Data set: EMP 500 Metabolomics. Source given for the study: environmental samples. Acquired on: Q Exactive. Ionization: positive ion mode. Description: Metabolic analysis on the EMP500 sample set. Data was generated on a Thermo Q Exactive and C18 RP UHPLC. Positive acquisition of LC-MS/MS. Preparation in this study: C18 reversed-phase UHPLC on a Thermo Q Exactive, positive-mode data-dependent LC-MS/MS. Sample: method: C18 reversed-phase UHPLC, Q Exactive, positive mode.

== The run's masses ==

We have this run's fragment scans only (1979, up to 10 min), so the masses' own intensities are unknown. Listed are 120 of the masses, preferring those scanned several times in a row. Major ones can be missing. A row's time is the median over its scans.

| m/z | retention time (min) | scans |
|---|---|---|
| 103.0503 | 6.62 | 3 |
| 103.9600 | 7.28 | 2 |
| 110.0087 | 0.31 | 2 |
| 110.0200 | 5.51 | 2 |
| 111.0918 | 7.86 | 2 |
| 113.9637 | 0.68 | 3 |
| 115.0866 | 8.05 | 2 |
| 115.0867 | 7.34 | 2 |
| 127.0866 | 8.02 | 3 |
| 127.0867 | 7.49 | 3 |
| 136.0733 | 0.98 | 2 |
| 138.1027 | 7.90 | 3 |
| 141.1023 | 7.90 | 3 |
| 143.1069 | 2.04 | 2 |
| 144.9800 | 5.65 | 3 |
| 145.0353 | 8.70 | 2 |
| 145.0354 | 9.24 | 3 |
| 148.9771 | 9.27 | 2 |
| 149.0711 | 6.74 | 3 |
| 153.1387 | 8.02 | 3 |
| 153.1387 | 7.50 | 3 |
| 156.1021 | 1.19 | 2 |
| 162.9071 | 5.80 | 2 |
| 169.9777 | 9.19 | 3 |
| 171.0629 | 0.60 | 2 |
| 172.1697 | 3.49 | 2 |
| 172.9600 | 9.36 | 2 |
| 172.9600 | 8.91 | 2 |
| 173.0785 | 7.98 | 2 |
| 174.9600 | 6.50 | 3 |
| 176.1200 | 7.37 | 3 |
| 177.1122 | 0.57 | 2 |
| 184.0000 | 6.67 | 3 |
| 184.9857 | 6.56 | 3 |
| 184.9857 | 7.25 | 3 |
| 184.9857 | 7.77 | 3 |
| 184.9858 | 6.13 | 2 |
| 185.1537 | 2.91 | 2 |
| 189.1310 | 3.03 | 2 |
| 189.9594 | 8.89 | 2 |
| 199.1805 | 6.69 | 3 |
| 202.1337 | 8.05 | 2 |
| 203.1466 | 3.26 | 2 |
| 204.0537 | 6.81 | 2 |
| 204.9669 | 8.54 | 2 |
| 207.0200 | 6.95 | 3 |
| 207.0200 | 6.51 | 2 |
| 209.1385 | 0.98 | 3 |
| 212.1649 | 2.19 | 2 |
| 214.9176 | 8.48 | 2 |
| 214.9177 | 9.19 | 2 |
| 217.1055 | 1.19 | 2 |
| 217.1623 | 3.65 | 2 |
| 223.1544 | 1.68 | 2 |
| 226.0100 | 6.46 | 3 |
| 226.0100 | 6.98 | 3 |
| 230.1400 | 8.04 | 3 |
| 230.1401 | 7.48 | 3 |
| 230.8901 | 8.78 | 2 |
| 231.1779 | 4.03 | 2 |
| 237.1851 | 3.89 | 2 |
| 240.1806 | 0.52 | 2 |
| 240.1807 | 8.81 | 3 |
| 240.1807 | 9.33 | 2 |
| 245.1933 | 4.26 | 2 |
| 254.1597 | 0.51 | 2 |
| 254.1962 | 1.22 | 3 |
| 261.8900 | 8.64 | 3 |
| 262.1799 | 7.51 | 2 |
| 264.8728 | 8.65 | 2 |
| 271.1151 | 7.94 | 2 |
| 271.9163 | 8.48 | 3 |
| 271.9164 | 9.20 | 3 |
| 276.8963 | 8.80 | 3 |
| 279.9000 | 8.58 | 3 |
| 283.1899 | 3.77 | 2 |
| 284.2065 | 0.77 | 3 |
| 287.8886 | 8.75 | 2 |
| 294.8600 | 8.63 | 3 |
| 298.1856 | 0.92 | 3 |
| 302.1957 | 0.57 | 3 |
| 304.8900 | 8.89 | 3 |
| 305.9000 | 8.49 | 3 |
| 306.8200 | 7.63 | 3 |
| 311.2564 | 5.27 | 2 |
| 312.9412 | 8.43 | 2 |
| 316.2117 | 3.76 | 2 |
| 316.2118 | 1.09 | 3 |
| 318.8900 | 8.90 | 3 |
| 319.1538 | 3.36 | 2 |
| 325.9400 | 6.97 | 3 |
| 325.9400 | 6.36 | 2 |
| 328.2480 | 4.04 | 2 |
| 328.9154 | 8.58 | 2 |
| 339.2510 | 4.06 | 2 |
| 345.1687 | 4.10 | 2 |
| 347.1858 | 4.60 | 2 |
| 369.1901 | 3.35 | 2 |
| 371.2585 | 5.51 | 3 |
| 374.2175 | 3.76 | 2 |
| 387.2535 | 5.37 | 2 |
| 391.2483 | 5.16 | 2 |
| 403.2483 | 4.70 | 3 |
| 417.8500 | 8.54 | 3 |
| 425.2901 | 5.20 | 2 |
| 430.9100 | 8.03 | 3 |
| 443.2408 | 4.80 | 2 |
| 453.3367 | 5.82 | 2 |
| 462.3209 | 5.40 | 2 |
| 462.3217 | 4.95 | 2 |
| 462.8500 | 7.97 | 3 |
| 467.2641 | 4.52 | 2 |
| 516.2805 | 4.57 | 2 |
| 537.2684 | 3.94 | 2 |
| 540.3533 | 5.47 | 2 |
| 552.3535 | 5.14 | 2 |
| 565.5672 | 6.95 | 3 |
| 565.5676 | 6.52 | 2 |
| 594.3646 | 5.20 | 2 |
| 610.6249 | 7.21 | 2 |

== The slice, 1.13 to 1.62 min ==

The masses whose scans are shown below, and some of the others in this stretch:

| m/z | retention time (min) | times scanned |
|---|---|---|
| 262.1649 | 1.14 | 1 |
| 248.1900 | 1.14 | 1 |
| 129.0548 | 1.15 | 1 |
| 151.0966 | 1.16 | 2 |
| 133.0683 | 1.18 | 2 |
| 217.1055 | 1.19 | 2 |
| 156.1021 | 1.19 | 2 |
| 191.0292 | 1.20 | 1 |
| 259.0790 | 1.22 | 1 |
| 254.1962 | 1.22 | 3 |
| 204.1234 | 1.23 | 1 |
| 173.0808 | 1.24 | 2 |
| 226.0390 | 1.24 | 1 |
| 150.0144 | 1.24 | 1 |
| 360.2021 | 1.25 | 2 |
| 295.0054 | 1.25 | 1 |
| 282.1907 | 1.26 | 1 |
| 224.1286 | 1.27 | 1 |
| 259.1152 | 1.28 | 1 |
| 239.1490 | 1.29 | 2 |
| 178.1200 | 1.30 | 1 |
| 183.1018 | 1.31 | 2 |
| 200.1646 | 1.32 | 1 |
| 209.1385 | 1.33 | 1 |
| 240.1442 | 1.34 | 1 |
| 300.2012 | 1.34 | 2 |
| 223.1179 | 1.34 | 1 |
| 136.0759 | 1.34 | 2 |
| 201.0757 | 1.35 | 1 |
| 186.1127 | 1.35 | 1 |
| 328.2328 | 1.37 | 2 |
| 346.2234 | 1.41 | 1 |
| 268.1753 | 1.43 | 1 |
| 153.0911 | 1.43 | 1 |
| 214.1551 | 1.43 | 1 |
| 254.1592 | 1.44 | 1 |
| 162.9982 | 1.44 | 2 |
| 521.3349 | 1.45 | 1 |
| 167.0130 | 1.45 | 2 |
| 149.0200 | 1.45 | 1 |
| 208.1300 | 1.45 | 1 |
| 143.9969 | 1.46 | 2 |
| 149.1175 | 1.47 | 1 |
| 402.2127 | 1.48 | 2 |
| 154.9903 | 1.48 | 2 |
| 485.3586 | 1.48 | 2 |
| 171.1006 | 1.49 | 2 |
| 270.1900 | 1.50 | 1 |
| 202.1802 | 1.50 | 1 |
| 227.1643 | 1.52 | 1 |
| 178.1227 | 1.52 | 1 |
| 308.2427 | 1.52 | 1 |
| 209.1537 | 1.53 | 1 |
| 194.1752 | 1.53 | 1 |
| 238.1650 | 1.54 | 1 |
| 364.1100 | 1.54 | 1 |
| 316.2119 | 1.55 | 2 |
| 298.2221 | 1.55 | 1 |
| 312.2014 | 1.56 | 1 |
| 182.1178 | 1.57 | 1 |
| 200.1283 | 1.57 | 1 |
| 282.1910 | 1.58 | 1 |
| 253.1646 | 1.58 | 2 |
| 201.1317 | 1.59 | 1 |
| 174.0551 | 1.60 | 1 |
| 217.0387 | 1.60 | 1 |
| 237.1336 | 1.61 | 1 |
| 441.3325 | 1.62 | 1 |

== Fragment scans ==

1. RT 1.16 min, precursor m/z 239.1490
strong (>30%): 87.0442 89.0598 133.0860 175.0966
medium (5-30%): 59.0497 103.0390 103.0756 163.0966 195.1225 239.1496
C10H23O6+; most likely C10H22O6 as [M+H]+. No structure assigned.
Annotated peaks:
59.0497 = C3H7O+
87.0442 = C4H7O2+
89.0598 = C4H9O2+
103.0390 = C4H7O3+
103.0756 = C5H11O2+
133.0860 = C6H13O3+
163.0966 = C7H15O4+ (loss of C3H8O2)
175.0966 = C8H15O4+
195.1225 = C8H19O5+ (loss of C2H4O)
239.1496 = precursor

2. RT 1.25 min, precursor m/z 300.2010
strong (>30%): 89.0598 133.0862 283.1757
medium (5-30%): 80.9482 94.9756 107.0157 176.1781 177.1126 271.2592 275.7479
[M+NH4]+ of C12H26O7: Hexaethylene glycol, OCCOCCOCCOCCOCCOCCO.
Structure candidates for C12H26O7 [M+NH4]+, most likely first:
Hexaethylene glycol, OCCOCCOCCOCCOCCOCCO 0.92
other 0.08
Annotated peaks:
89.0598 = C4H9O2+ (*CCOCCO)
133.0862 = C6H13O3+ (*CCOCCOCCO)
283.1757 = C12H27O7+ (loss of NH3)

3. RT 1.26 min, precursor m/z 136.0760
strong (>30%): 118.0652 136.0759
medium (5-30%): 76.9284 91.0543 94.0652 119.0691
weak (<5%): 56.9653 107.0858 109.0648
Composition C8H10NO+; not identified further.
Annotated peaks:
91.0543 = C7H7+ (loss of CH3NO)
94.0652 = C6H8N+ (loss of C2H2O)
109.0648 = C7H9O+ (loss of HCN)
118.0652 = C8H8N+ (loss of H2O)
136.0759 = precursor

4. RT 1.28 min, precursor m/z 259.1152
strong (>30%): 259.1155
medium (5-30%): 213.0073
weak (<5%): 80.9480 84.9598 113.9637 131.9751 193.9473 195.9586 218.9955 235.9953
Composition C10H20NaO6+; not identified further. This ion alone may not settle the call.

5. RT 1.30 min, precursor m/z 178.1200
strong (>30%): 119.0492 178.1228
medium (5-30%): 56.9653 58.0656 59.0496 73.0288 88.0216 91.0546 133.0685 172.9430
C11H16NO+; most likely C11H15NO as [M+H]+. No structure assigned.
Annotated peaks:
58.0656 = C3H8N+
59.0496 = C3H7O+
91.0546 = C7H7+ (loss of C4H9NO)
119.0492 = C8H7O+ (loss of C3H9N)
178.1228 = precursor

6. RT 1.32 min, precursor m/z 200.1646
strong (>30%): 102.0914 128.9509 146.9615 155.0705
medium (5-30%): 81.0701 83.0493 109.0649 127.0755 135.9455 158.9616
Composition C11H22NO2+; not identified further. Much of the strong signal is not assigned to this ion.

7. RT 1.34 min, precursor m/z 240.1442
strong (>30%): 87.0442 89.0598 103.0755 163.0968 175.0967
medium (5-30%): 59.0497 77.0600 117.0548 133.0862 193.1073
C9H22NO6+; most likely C9H18O6 as [M+NH4]+. No structure assigned.
Structure candidates for C9H18O6 [M+NH4]+, most likely first:
2-[2-[2-(2-hydroxyethoxy)ethoxy]ethoxy]ethyl formate, O=COCCOCCOCCOCCO 0.32
other 0.68
Annotated peaks:
59.0497 = C3H7O+
77.0600 = C3H9O2+
87.0442 = C4H7O2+
89.0598 = C4H9O2+
103.0755 = C5H11O2+
117.0548 = C5H9O3+
133.0862 = C6H13O3+
163.0968 = C7H15O4+ (loss of C2H7NO2)
175.0967 = C8H15O4+
193.1073 = C8H17O5+ (loss of CH5NO)

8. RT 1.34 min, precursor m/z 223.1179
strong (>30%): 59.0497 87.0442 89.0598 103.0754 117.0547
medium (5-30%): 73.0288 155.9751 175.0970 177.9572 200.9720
Elutes with scan 7, and the two masses fit one molecule, C9H18O6, as [M+NH4]+ there and [M+H]+ here. That would make the ion C9H19O6+.
Annotated peaks:
59.0497 = C3H7O+
73.0288 = C3H5O2+
87.0442 = C4H7O2+
89.0598 = C4H9O2+
103.0754 = C5H11O2+
117.0547 = C5H9O3+
175.0970 = C8H15O4+ (loss of CH4O2)

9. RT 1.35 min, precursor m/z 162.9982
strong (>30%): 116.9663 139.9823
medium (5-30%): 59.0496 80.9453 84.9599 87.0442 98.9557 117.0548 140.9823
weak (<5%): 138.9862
Reads as inorganic or metal-containing ion.

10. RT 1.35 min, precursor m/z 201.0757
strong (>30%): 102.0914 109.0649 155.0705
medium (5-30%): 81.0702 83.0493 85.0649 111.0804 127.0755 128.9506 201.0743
Ion formula probably C9H13O5+.
Annotated peaks:
81.0702 = C6H9+
83.0493 = C5H7O+
85.0649 = C5H9O+
109.0649 = C7H9O+ (loss of C2H4O4)
111.0804 = C7H11O+ (loss of C2H2O4)
127.0755 = C7H11O2+ (loss of C2H2O3)
155.0705 = C8H11O3+ (loss of CH2O2)
201.0743 = precursor

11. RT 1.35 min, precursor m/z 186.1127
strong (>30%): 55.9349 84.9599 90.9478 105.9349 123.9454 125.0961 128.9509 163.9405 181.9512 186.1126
Ion formula probably C9H16NO3+. This scan alone may not settle the call. Much of the strong signal is not assigned to this ion.

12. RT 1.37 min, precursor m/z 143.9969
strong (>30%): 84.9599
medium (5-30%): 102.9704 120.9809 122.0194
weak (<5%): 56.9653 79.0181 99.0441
Reads as inorganic or metal-containing ion.

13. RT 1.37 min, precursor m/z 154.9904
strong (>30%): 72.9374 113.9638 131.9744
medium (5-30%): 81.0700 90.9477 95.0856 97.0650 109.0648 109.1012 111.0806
Reads as iron adduct ion (FeC4H7N2O+).

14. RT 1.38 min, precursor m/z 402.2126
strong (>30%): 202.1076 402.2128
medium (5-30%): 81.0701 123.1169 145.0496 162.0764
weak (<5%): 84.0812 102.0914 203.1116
C19H32NO8+; most likely C19H31NO8 as [M+H]+. No structure assigned.
Structure candidates for C19H31NO8 [M+H]+, most likely first:
CC1(C)CC(OC(=O)CCC(=O)O)CC(C)(C)N1CCOC(=O)CCC(=O)O (in silico) 0.22
other 0.78
Annotated peaks:
81.0701 = C6H9+
123.1169 = C9H15+
145.0496 = C6H9O4+
162.0764 = C6H12NO4+
202.1076 = C9H16NO4+
402.2128 = precursor

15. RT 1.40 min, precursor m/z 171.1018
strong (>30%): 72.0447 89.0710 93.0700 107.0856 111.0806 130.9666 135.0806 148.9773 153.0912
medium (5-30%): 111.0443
C9H15O3+; most likely C9H14O3 as [M+H]+. No structure assigned.
Annotated peaks:
93.0700 = C7H9+ (loss of C2H6O3)
107.0856 = C8H11+ (loss of CH2O2 + H2O)
111.0443 = C6H7O2+ (loss of C3H8O)
111.0806 = C7H11O+ (loss of C2H4O2)
135.0806 = C9H11O+ (loss of 2 H2O)
153.0912 = C9H13O2+ (loss of H2O)

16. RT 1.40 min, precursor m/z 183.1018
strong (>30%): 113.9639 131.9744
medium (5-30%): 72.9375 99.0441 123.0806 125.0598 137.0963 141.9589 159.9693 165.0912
Reads as inorganic or metal-containing ion.

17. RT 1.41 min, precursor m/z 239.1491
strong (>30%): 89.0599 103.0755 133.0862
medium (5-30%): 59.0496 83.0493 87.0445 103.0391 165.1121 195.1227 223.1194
C10H23O6+; most likely C10H22O6 as [M+H]+. No structure assigned.
Structure candidates for C10H22O6 [M+H]+, most likely first:
pentaethylene glycol, OCCOCCOCCOCCOCCO 0.20
COCCOCCOCCOCCOCO (in silico) 0.03
other 0.77
Annotated peaks:
59.0496 = C3H7O+
83.0493 = C5H7O+
87.0445 = C4H7O2+
89.0599 = C4H9O2+
103.0391 = C4H7O3+
103.0755 = C5H11O2+
133.0862 = C6H13O3+
165.1121 = C7H17O4+ (loss of C3H6O2)
195.1227 = C8H19O5+ (loss of C2H4O)
223.1194 = C9H19O6+ (loss of CH4)

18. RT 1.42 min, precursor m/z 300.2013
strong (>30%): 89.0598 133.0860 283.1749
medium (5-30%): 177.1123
[M+NH4]+ of C12H26O7: Hexaethylene glycol, OCCOCCOCCOCCOCCOCCO.
Structure candidates for C12H26O7 [M+NH4]+, most likely first:
Hexaethylene glycol, OCCOCCOCCOCCOCCOCCO 0.95
other 0.05
Annotated peaks:
89.0598 = C4H9O2+ (*CCOCCO)
133.0860 = C6H13O3+ (*CCOCCOCCO)
283.1749 = C12H27O7+ (loss of NH3)

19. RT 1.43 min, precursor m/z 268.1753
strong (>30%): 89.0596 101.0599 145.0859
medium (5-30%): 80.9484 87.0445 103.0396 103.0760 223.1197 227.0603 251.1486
C11H26NO6+; most likely C11H22O6 as [M+NH4]+. No structure assigned.
Annotated peaks:
87.0445 = C4H7O2+
89.0596 = C4H9O2+
101.0599 = C5H9O2+
103.0396 = C4H7O3+
103.0760 = C5H11O2+
145.0859 = C7H13O3+
251.1486 = C11H23O6+ (loss of NH3)

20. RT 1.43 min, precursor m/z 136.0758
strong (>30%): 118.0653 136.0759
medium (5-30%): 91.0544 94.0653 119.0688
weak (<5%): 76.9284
Composition C8H10NO+; not identified further.
Annotated peaks:
91.0544 = C7H7+ (loss of CH3NO)
94.0653 = C6H8N+ (loss of C2H2O)
118.0653 = C8H8N+ (loss of H2O)
136.0759 = precursor

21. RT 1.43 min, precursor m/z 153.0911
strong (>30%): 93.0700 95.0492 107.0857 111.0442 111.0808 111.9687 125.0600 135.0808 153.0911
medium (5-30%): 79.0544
Elutes with scan 15, and together they fit one molecule, C9H14O3, as [M+H]+ there and [M+H-H2O]+ here. The ion is then C9H13O2+.
Annotated peaks:
79.0544 = C6H7+ (loss of C3H6O2)
93.0700 = C7H9+ (loss of C2H4O2)
95.0492 = C6H7O+ (loss of C3H6O)
107.0857 = C8H11+ (loss of CH2O2)
111.0442 = C6H7O2+ (loss of C3H6)
111.0808 = C7H11O+ (loss of C2H2O)
125.0600 = C7H9O2+ (loss of C2H4)
135.0808 = C9H11O+ (loss of H2O)
153.0911 = precursor

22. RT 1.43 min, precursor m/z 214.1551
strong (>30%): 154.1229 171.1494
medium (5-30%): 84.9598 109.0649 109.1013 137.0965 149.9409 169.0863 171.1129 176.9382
Ion formula probably C10H20N3O2+.
Structure candidates for C10H19N3O2 [M+H]+, most likely first:
2-[1-(aminomethyl)cyclohexyl]-N-carbamoylacetamide, NCC1(CC(=O)NC(N)=O)CCCCC1 0.12
6-[(4S,5R)-5-methyl-2-oxoimidazolidin-4-yl]hexanamide, CC1NC(=O)NC1CCCCCC(N)=O 0.07
other 0.81
Annotated peaks:
109.0649 = C7H9O+
109.1013 = C8H13+
137.0965 = C9H13O+ (loss of CH7N3O)
154.1229 = C9H16NO+ (loss of CH4N2O)
171.1129 = C8H15N2O2+ (loss of C2H5N)
171.1494 = C9H19N2O+ (loss of HNCO)

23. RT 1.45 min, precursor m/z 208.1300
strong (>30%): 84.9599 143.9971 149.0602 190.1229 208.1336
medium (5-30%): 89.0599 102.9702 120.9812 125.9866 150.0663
By mass alone: 89.0599 C4H9O2+.

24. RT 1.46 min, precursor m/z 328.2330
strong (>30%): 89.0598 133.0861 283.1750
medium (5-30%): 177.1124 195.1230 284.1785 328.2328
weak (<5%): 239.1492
[M+NH4]+ of C14H30O7; best candidate, uncertain: CCOCCOCCOCCOCCOCCOCCO.
Structure candidates for C14H30O7 [M+NH4]+, most likely first:
CCOCCOCCOCCOCCOCCOCCO 0.63
other 0.37
Annotated peaks:
89.0598 = C4H9O2+
133.0861 = C6H13O3+
177.1124 = C8H17O4+
195.1230 = C8H19O5+
283.1750 = C12H27O7+ (loss of C2H7N)
328.2328 = precursor

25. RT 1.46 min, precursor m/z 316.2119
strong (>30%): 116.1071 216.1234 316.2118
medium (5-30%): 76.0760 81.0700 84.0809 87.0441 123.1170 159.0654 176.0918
[M+H]+ of C16H29NO5; best candidate, uncertain: COC(=O)CCC(=O)OCCN1C(C)(C)CC(O)CC1(C)C.
Structure candidates for C16H29NO5 [M+H]+, most likely first:
COC(=O)CCC(=O)OCCN1C(C)(C)CC(O)CC1(C)C 0.65
C=C(CC(=O)OC)OOCCN1C(C)(C)CC(O)CC1(C)C 0.07
COC(=O)CCC(=O)OCCN1C(C)(C)CCC(O)C1(C)C 0.03
other 0.25
Annotated peaks:
76.0760 = C3H10NO+
81.0700 = C6H9+
84.0809 = C5H10N+
87.0441 = C4H7O2+
116.1071 = C6H14NO+
123.1170 = C9H15+
159.0654 = C7H11O4+
176.0918 = C7H14NO4+
216.1234 = C10H18NO4+
316.2118 = precursor

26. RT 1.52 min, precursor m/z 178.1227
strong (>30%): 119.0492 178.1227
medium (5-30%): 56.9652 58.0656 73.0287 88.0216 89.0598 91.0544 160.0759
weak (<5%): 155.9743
Composition C11H16NO+; not identified further. This scan alone may not settle the call.
Structure candidates for C11H16NO [M]+, most likely first:
trimethyl(phenacyl)azanium, C[N+](C)(C)CC(=O)c1ccccc1 0.36
(2-formylphenyl)methyl-trimethylazanium, C[N+](C)(C)Cc1ccccc1C=O 0.13
(3-formylphenyl)methyl-trimethylazanium, C[N+](C)(C)Cc1cccc(C=O)c1 0.09
(4-formylphenyl)methyl-trimethylazanium, C[N+](C)(C)Cc1ccc(C=O)cc1 0.03
other 0.39
Annotated peaks:
58.0656 = C3H8N+
91.0544 = C7H7+ (loss of C4H9NO)
119.0492 = C8H7O+ (loss of C3H9N)
178.1227 = precursor

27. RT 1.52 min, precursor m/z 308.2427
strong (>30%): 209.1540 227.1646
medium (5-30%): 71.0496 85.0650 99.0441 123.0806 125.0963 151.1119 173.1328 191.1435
C15H34NO5+; most likely C15H30O5 as [M+NH4]+. No structure assigned.
Annotated peaks:
71.0496 = C4H7O+
85.0650 = C5H9O+
99.0441 = C5H7O2+
123.0806 = C8H11O+
125.0963 = C8H13O+
151.1119 = C10H15O+
191.1435 = C13H19O+
209.1540 = C13H21O2+
227.1646 = C13H23O3+

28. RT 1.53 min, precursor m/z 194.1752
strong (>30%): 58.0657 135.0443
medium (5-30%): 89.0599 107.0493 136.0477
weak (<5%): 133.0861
Unknown.

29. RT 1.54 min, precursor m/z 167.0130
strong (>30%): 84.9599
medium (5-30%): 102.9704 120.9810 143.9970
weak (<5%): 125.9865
Reads as inorganic or metal-containing ion.

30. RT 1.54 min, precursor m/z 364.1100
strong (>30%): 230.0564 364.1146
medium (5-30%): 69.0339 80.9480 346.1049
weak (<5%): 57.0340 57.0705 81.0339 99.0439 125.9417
By mass alone: 57.0705 C4H9+, 57.0340 C3H5O+. Formula candidates: C17H16F2N3O4+ 0.30.

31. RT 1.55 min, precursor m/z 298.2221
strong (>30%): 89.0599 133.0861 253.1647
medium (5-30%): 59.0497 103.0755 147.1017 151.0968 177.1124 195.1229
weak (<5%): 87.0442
Ion formula probably C13H32NO6+.
Annotated peaks:
59.0497 = C3H7O+
87.0442 = C4H7O2+
89.0599 = C4H9O2+
103.0755 = C5H11O2+
133.0861 = C6H13O3+
147.1017 = C7H15O3+
151.0968 = C6H15O4+
195.1229 = C8H19O5+
253.1647 = C11H25O6+ (loss of C2H7N)

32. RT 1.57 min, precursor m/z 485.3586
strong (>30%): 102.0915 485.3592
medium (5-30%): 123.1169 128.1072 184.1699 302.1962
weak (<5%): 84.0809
[M+H]+ of C26H48N2O6, probably CC1(C)CC(OC(=O)CCC(=O)OC2CC(C)(C)N(CCO)C(C)(C)C2)CC(C)(C)N1CCO. Class: Piperidines.
Structure candidates for C26H48N2O6 [M+H]+, most likely first:
CC1(C)CC(OC(=O)CCC(=O)OC2CC(C)(C)N(CCO)C(C)(C)C2)CC(C)(C)N1CCO 0.72
CCON1C(C)(C)CC(OC(=O)CCC(=O)OC2CC(C)(C)N(OCC)C(C)(C)C2)CC1(C)C 0.04
other 0.24
Annotated peaks:
84.0809 = C5H10N+ tetrahydropyridinium (piperidine type)
102.0915 = C5H12NO+
123.1169 = C9H15+
128.1072 = C7H14NO+
184.1699 = C11H22NO+ (*C1CC(C)(C)N(CCO)C(C)(C)C1)
302.1962 = C15H28NO5+ (*OC(=O)CCC(=O)OC1CC(C)(C)N(CCO)C(C)(C)C1)
485.3592 = precursor

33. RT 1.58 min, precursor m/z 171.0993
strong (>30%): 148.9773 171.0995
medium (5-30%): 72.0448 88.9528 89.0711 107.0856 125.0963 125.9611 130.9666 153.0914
Ion formula probably C7H16NaO3+. This ion alone may not settle the call.

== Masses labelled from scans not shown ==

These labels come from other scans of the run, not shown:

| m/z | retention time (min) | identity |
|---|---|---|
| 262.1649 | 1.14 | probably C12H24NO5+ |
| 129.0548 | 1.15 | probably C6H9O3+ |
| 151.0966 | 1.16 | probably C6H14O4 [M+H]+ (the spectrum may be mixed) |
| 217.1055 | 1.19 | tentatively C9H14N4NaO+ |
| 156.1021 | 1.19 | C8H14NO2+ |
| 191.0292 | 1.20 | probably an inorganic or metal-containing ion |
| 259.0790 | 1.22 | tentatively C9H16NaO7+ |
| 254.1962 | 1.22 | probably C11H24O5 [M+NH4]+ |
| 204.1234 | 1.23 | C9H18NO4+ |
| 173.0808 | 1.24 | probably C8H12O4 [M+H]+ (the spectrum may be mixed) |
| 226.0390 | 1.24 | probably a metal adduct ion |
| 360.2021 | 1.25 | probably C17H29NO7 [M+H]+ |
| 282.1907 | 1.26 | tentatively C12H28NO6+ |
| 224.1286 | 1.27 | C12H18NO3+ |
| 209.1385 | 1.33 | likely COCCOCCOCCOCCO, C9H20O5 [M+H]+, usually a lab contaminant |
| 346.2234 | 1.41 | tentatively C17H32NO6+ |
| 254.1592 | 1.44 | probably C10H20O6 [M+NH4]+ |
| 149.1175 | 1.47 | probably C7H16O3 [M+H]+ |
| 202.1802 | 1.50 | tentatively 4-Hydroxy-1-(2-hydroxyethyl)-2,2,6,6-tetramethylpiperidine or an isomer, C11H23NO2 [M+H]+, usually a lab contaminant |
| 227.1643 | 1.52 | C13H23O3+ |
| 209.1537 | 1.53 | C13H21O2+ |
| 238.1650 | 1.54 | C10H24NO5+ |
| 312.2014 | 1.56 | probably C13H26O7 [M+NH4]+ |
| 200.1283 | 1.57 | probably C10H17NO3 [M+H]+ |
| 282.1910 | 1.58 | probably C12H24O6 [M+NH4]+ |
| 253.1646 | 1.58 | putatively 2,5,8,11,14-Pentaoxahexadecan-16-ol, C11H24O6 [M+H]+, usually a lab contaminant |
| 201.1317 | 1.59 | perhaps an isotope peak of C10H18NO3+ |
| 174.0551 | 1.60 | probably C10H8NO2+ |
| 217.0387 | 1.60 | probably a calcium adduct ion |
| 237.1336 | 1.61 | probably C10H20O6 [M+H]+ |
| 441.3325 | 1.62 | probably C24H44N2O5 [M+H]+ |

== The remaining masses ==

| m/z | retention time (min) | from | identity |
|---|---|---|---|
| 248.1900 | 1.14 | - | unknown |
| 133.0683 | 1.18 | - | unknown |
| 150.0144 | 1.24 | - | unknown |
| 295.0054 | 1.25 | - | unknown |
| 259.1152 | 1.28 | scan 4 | probably C10H20NaO6+ |
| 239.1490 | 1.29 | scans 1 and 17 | probably C10H22O6 [M+H]+ |
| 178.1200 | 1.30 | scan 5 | probably C11H15NO [M+H]+ |
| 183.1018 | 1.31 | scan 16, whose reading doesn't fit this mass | unknown |
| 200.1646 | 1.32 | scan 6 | probably C11H22NO2+ (the spectrum may be mixed) |
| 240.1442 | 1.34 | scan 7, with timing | probably [M+NH4]+ of the molecule that gives 223.1179 (C9H18O6) |
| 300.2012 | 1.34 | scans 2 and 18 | Hexaethylene glycol, C12H26O7 [M+NH4]+, usually a lab contaminant |
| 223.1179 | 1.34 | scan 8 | probably C9H18O6 [M+H]+ |
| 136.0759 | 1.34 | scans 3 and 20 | C8H10NO+ |
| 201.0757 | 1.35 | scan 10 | tentatively C9H13O5+ |
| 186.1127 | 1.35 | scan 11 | tentatively C9H16NO3+ (the spectrum may be mixed) |
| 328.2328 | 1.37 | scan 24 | tentatively CCOCCOCCOCCOCCOCCOCCO, C14H30O7 [M+NH4]+, usually a lab contaminant |
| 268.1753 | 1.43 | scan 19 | probably C11H22O6 [M+NH4]+ |
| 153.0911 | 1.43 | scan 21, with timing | probably [M+H-H2O]+ of the molecule that gives 171.1006 (C9H14O3) |
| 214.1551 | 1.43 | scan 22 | tentatively C10H20N3O2+ |
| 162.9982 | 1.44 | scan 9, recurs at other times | probably an inorganic or metal-containing ion (perhaps background, or a peak's tail) |
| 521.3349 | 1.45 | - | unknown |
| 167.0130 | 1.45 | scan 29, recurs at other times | probably an inorganic or metal-containing ion (perhaps background, or a peak's tail) |
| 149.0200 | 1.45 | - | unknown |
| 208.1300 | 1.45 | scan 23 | unknown |
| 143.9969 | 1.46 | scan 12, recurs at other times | probably an inorganic or metal-containing ion (perhaps background, or a peak's tail) |
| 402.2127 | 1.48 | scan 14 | probably C19H31NO8 [M+H]+ |
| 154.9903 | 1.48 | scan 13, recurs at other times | probably an iron adduct ion (perhaps background, or a peak's tail) |
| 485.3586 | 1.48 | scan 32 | likely CC1(C)CC(OC(=O)CCC(=O)OC2CC(C)(C)N(CCO)C(C)(C)C2)CC(C)(C)N1CCO, C26H48N2O6 [M+H]+, usually a lab contaminant |
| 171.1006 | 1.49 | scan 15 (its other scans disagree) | probably C9H14O3 [M+H]+ |
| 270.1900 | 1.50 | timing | probably [M+NH4]+ of the molecule that gives 253.1646 (putatively 2,5,8,11,14-Pentaoxahexadecan-16-ol), usually a lab contaminant |
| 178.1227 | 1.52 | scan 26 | probably C11H16NO+ |
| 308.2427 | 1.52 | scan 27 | probably C15H30O5 [M+NH4]+ |
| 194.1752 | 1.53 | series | likely an ethoxylated polymer, in a series with steps of C2H4O |
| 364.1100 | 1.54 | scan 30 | unknown |
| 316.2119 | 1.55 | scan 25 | tentatively COC(=O)CCC(=O)OCCN1C(C)(C)CC(O)CC1(C)C, C16H29NO5 [M+H]+, usually a lab contaminant |
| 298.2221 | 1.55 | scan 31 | tentatively C13H32NO6+ |
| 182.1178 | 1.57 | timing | probably [M+H-H2O]+ of the molecule that gives 200.1283 (C10H17NO3) |

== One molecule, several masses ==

- At 1.34 min, 2 masses probably come from one molecule, C9H18O6: 223.1179 [M+H]+ and 240.1442 [M+NH4]+.
- At 1.49 min, 2 masses probably come from one molecule, C9H14O3: 171.1006 [M+H]+ and 153.0911 [M+H-H2O]+.
- At 1.57 min, 2 masses probably come from one molecule, C10H17NO3: 200.1283 [M+H]+ and 182.1178 [M+H-H2O]+.
- At 1.58 min, 2 masses probably come from one molecule, putatively 2,5,8,11,14-Pentaoxahexadecan-16-ol (C11H24O6), usually a lab contaminant: 253.1646 [M+H]+ and 270.1900 [M+NH4]+.